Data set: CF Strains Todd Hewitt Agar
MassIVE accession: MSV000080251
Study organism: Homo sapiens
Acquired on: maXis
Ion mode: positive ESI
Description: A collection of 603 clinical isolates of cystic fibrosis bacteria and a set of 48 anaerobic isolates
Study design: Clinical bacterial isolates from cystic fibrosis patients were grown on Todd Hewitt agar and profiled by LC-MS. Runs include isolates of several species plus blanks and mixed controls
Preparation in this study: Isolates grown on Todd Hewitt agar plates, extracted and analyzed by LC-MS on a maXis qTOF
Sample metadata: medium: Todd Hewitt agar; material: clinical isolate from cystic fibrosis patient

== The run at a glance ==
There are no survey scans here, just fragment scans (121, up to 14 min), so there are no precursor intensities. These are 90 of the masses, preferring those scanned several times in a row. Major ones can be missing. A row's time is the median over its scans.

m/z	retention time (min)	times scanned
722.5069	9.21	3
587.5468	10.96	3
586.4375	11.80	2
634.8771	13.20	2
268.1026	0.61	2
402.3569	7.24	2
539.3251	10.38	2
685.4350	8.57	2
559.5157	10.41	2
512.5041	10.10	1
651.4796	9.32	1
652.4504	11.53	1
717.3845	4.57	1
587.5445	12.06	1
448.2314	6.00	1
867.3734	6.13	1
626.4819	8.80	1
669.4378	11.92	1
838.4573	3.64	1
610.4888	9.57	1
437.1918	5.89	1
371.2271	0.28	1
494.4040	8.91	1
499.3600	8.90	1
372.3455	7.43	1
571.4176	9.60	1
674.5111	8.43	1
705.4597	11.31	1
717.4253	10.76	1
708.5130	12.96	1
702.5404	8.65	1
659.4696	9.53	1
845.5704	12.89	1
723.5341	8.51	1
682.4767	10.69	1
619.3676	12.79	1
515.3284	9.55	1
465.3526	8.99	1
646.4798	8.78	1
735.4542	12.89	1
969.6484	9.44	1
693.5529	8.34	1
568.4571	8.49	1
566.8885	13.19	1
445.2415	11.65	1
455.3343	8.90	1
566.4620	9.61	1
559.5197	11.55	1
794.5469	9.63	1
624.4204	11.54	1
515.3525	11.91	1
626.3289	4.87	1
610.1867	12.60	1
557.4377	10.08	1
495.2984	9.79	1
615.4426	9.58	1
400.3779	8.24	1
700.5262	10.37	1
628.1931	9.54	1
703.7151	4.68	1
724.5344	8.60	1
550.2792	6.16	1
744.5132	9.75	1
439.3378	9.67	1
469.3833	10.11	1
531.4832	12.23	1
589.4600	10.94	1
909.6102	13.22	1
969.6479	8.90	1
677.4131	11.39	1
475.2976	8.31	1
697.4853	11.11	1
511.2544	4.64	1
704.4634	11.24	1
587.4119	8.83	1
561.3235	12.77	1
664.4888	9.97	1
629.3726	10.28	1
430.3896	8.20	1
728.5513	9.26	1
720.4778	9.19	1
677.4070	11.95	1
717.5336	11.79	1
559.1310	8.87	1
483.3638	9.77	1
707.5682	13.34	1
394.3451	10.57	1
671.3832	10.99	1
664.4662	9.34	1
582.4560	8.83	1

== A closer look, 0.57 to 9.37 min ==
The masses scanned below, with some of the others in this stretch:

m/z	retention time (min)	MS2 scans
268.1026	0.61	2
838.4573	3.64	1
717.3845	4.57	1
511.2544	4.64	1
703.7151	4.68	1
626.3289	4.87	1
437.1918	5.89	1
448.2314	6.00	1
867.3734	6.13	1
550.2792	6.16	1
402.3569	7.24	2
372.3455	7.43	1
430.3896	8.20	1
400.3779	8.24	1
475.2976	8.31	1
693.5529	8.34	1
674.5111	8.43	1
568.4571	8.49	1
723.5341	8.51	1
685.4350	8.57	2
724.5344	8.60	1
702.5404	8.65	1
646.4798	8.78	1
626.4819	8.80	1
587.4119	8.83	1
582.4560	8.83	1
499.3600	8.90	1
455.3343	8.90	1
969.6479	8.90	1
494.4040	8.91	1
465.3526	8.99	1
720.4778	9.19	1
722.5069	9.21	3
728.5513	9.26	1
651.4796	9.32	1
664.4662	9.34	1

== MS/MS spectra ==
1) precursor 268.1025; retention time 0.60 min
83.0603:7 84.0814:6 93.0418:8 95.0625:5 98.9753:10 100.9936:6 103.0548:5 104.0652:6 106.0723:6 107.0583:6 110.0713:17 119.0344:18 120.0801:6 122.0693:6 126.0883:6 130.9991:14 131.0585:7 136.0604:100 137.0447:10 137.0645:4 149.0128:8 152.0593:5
Likely Adenosine, Nc1ncnc2c1ncn2C1OC(CO)C(O)C1O (C10H13N5O4, [M+H]+). Likely class: Purine nucleosides.
Candidates for C10H13N5O4 [M+H]+, with the chance of each:
  Adenosine, Nc1ncnc2c1ncn2C1OC(CO)C(O)C1O, p=88%
  not listed, p=12%
Peak formulas, by exact mass:
  m/z 137.0447 C5H5N4O+
  m/z 120.0801 C8H10N+
  m/z 110.0713 C5H8N3+
  m/z 84.0814 C5H10N+
  m/z 83.0603 C4H7N2+

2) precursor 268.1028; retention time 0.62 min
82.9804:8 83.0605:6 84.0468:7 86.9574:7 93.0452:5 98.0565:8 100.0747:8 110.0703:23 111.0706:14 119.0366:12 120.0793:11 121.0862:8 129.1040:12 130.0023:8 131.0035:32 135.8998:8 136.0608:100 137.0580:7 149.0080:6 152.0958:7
Tentatively Adenosine, Nc1ncnc2c1ncn2C1OC(CO)C(O)C1O or a related isomer (C10H13N5O4, [M+H]+).
Candidates for C10H13N5O4 [M+H]+, with the chance of each:
  Adenosine, Nc1ncnc2c1ncn2C1OC(CO)C(O)C1O, p=34%
  not listed, p=66%
Peak formulas, by exact mass:
  m/z 136.0608 C5H6N5+
  m/z 120.0793 C8H10N+
  m/z 110.0703 C5H8N3+
  m/z 100.0747 C5H10NO+
  m/z 93.0452 C5H5N2+
  m/z 83.0605 C4H7N2+

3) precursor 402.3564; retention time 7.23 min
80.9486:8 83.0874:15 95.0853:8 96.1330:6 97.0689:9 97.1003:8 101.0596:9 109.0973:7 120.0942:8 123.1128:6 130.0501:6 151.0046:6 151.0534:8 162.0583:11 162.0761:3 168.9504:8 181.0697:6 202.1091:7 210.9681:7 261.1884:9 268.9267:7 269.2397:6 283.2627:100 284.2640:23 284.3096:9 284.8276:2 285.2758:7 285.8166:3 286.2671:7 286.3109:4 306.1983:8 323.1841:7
Best ion formula, uncertain: C23H48NO4+. This scan alone may not settle the call.
Peak formulas, by exact mass:
  m/z 285.2758 C18H37O2+
  m/z 283.2627 C18H35O2+
  m/z 130.0501 C5H8NO3+
  m/z 101.0596 C5H9O2+
  m/z 97.1003 C7H13+
  m/z 95.0853 C7H11+

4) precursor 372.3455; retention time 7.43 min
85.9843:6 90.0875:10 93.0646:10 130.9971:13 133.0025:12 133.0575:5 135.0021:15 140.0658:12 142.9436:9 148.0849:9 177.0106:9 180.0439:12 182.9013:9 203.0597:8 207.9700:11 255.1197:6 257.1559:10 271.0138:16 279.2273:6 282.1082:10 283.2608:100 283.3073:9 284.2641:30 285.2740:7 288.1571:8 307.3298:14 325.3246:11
Best ion formula, uncertain: C22H46NO3+. Some main peaks are unassigned, so the spectrum may be mixed.

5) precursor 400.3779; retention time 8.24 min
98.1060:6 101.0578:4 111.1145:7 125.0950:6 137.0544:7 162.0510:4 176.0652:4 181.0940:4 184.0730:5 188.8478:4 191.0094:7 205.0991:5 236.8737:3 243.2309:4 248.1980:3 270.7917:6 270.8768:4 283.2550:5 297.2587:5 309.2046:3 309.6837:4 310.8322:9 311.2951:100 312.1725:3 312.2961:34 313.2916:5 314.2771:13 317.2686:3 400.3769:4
Best ion formula, uncertain: C24H50NO3+.
Peak formulas, by exact mass:
  m/z 400.3769 precursor
  m/z 311.2951 C20H39O2+ (C4H11NO lost)
  m/z 243.2309 C15H31O2+
  m/z 125.0950 C8H13O+

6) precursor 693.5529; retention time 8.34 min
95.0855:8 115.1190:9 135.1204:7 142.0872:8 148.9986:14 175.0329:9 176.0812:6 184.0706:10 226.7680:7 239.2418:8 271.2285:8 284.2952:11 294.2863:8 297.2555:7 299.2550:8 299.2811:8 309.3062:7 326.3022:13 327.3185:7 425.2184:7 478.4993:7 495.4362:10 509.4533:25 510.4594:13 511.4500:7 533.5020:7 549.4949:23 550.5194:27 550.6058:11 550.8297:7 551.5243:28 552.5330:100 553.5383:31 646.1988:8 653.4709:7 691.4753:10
Neutral losses: C2H8NO4P to 552.5330. By mass alone: 95.0855 C7H11+.

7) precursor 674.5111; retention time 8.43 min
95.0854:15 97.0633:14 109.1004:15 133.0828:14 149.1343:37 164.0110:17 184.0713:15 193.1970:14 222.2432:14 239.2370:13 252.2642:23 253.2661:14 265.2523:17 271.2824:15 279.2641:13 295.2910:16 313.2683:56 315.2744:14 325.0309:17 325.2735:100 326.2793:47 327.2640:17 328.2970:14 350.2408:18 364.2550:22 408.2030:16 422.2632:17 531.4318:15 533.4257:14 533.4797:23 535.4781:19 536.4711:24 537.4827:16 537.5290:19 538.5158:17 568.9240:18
Tentatively the lipid PA O-34:3 (C37H69O7P, [M+NH4]+).

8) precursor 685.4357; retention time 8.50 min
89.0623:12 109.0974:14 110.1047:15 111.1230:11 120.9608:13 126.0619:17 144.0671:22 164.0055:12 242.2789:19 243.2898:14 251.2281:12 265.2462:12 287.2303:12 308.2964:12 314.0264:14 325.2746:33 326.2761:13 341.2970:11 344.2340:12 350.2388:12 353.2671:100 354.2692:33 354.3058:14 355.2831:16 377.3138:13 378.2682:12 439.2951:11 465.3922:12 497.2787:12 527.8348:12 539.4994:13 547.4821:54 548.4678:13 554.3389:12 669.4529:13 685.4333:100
Best ion formula, uncertain: C42H63NaO4P+. This ion alone may not settle the call.

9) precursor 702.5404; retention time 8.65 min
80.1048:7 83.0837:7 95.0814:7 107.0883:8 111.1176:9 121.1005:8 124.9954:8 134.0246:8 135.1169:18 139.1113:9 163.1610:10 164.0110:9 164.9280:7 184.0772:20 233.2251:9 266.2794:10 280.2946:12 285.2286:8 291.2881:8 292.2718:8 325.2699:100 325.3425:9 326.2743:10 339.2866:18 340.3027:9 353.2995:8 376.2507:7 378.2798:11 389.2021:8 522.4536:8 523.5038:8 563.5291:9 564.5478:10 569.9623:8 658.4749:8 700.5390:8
Best ion formula, uncertain: C39H77NO7P+.
Peak formulas, by exact mass:
  m/z 658.4749 C36H69NO7P+ (C3H8 lost)
  m/z 523.5038 C34H67O3+
  m/z 378.2798 C26H36NO+
  m/z 339.2866 C21H39O3+
  m/z 325.2699 C20H37O3+
  m/z 233.2251 C17H29+
  m/z 164.0110 C4H7NO4P+
  m/z 139.1113 C9H15O+
  m/z 135.1169 C10H15+
  m/z 121.1005 C9H13+
  m/z 111.1176 C8H15+

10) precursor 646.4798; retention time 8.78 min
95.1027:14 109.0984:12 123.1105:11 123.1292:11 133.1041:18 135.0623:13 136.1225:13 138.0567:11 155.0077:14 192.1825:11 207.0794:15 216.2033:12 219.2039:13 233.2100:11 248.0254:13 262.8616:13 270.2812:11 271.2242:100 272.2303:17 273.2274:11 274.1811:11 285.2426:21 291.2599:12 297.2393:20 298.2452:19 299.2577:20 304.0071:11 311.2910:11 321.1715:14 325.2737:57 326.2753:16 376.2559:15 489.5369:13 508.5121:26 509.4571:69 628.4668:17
Best ion formula, uncertain: C35H69NO7P+.
Peak formulas, by exact mass:
  m/z 628.4668 C35H67NO6P+ (H2O lost)
  m/z 509.4571 C32H61O4+
  m/z 325.2737 C20H37O3+
  m/z 311.2910 C20H39O2+
  m/z 299.2577 C18H35O3+
  m/z 297.2393 C18H33O3+
  m/z 285.2426 C17H33O3+
  m/z 274.1811 C17H24NO2+
  m/z 271.2242 C16H31O3+
  m/z 233.2100 C13H29O3+
  m/z 207.0794 C15H11O+

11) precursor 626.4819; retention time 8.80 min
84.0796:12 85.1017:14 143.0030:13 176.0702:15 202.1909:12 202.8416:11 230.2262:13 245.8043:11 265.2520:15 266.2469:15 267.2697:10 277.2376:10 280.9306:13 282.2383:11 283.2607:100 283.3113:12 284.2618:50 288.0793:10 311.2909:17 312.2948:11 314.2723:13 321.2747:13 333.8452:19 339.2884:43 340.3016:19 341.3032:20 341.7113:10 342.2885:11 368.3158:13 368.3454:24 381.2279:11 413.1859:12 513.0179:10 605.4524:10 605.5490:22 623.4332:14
By mass alone: 85.1017 C6H13+, 84.0796 C5H10N+.

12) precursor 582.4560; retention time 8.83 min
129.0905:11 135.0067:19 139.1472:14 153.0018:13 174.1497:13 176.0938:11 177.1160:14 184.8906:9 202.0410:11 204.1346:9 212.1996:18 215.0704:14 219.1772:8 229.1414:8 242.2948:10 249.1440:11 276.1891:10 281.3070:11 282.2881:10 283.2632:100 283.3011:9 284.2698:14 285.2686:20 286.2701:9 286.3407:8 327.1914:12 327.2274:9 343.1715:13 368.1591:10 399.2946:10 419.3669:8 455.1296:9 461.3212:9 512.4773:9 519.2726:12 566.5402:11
By mass alone: 174.1497 C9H20NO2+, 139.1472 C10H19+.

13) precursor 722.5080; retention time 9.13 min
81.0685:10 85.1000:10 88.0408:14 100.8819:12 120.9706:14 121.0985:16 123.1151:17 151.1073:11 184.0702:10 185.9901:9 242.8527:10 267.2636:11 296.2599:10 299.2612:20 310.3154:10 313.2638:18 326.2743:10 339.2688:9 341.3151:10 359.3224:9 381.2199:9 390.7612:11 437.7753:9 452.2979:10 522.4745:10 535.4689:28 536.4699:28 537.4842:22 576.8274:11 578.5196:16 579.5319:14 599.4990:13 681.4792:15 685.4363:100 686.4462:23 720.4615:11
Best ion formula, uncertain: C39H74NNaO7P+. This ion alone may not settle the call.
Peak formulas, by exact mass:
  m/z 599.4990 C37H68NaO4+
  m/z 339.2688 C24H35O+
  m/z 85.1000 C6H13+

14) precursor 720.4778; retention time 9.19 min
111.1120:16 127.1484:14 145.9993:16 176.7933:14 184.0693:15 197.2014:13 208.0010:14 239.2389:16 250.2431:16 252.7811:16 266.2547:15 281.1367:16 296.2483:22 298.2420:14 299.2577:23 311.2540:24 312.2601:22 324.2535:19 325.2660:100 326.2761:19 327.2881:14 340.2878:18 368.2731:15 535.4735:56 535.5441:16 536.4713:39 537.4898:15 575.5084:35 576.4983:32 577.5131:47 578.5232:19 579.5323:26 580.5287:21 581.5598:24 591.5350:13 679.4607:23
[M+H]+ of PS 31:1, C37H70NO10P (rule-based lipid annotation). Sum composition; the individual chains are not resolved.
Peak formulas, by exact mass:
  m/z 580.5287 C36H70NO4+
  m/z 576.4983 C36H66NO4+
  m/z 537.4898 C34H65O4+
  m/z 535.5441 C36H71O2+
  m/z 535.4735 C34H63O4+
  m/z 327.2881 C20H39O3+
  m/z 324.2535 C19H34NO3+
  m/z 299.2577 C18H35O3+
  m/z 281.1367 C15H21O5+
  m/z 145.9993 C4H5NO3P+
  m/z 127.1484 C9H19+

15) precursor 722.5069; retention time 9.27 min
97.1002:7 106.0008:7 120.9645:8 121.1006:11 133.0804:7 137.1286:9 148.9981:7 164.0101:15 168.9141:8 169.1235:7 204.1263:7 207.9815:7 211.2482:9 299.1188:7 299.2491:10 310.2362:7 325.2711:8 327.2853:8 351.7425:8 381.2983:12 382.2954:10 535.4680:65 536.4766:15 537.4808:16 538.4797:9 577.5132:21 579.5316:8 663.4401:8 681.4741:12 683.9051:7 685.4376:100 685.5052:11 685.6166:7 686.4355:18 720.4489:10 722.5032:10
By mass alone: 121.1006 C9H13+, 97.1002 C7H13+.

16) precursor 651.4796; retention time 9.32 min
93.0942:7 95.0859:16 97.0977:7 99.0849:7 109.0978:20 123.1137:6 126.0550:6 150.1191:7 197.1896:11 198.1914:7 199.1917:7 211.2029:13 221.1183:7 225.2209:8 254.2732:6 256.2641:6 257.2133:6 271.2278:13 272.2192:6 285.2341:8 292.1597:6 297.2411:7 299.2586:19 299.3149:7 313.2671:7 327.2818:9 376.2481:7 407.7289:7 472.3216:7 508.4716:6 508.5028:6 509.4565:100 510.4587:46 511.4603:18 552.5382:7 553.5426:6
By mass alone: 95.0859 C7H11+.

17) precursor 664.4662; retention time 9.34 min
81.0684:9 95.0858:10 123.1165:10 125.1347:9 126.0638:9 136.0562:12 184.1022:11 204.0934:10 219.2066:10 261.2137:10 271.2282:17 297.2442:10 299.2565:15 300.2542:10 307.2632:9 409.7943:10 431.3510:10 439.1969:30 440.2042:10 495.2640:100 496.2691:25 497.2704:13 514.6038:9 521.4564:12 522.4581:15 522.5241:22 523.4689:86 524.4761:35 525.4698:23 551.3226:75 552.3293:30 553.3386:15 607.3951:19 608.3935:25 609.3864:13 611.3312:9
By mass alone: 123.1165 C9H15+, 95.0858 C7H11+.

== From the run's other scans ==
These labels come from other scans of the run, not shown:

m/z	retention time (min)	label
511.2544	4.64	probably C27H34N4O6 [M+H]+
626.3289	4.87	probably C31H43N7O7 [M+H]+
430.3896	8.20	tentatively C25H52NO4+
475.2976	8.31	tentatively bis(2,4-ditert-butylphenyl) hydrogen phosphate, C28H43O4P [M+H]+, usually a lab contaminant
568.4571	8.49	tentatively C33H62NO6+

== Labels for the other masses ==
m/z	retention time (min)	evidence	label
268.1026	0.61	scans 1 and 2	likely Adenosine, C10H13N5O4 [M+H]+
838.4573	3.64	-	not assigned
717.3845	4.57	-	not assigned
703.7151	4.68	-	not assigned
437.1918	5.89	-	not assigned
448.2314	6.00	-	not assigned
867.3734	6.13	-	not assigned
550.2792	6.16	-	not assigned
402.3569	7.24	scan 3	tentatively C23H48NO4+
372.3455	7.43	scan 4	tentatively C22H46NO3+ (the spectrum may be mixed)
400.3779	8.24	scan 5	tentatively C24H50NO3+
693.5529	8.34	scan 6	not assigned
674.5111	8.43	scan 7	tentatively PA O-34:3, C37H69O7P [M+NH4]+
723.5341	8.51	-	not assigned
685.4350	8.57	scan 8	tentatively C42H63NaO4P+
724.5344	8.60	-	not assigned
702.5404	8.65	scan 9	tentatively C39H77NO7P+
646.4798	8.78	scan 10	tentatively C35H69NO7P+
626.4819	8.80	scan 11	not assigned
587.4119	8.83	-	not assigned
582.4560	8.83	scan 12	not assigned
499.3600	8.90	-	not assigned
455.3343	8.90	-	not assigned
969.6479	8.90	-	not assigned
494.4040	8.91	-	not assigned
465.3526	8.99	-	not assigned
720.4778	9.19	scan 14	PS 31:1, C37H70NO10P [M+H]+
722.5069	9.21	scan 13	tentatively C39H74NNaO7P+
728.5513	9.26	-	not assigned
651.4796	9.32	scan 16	not assigned
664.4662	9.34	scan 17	not assigned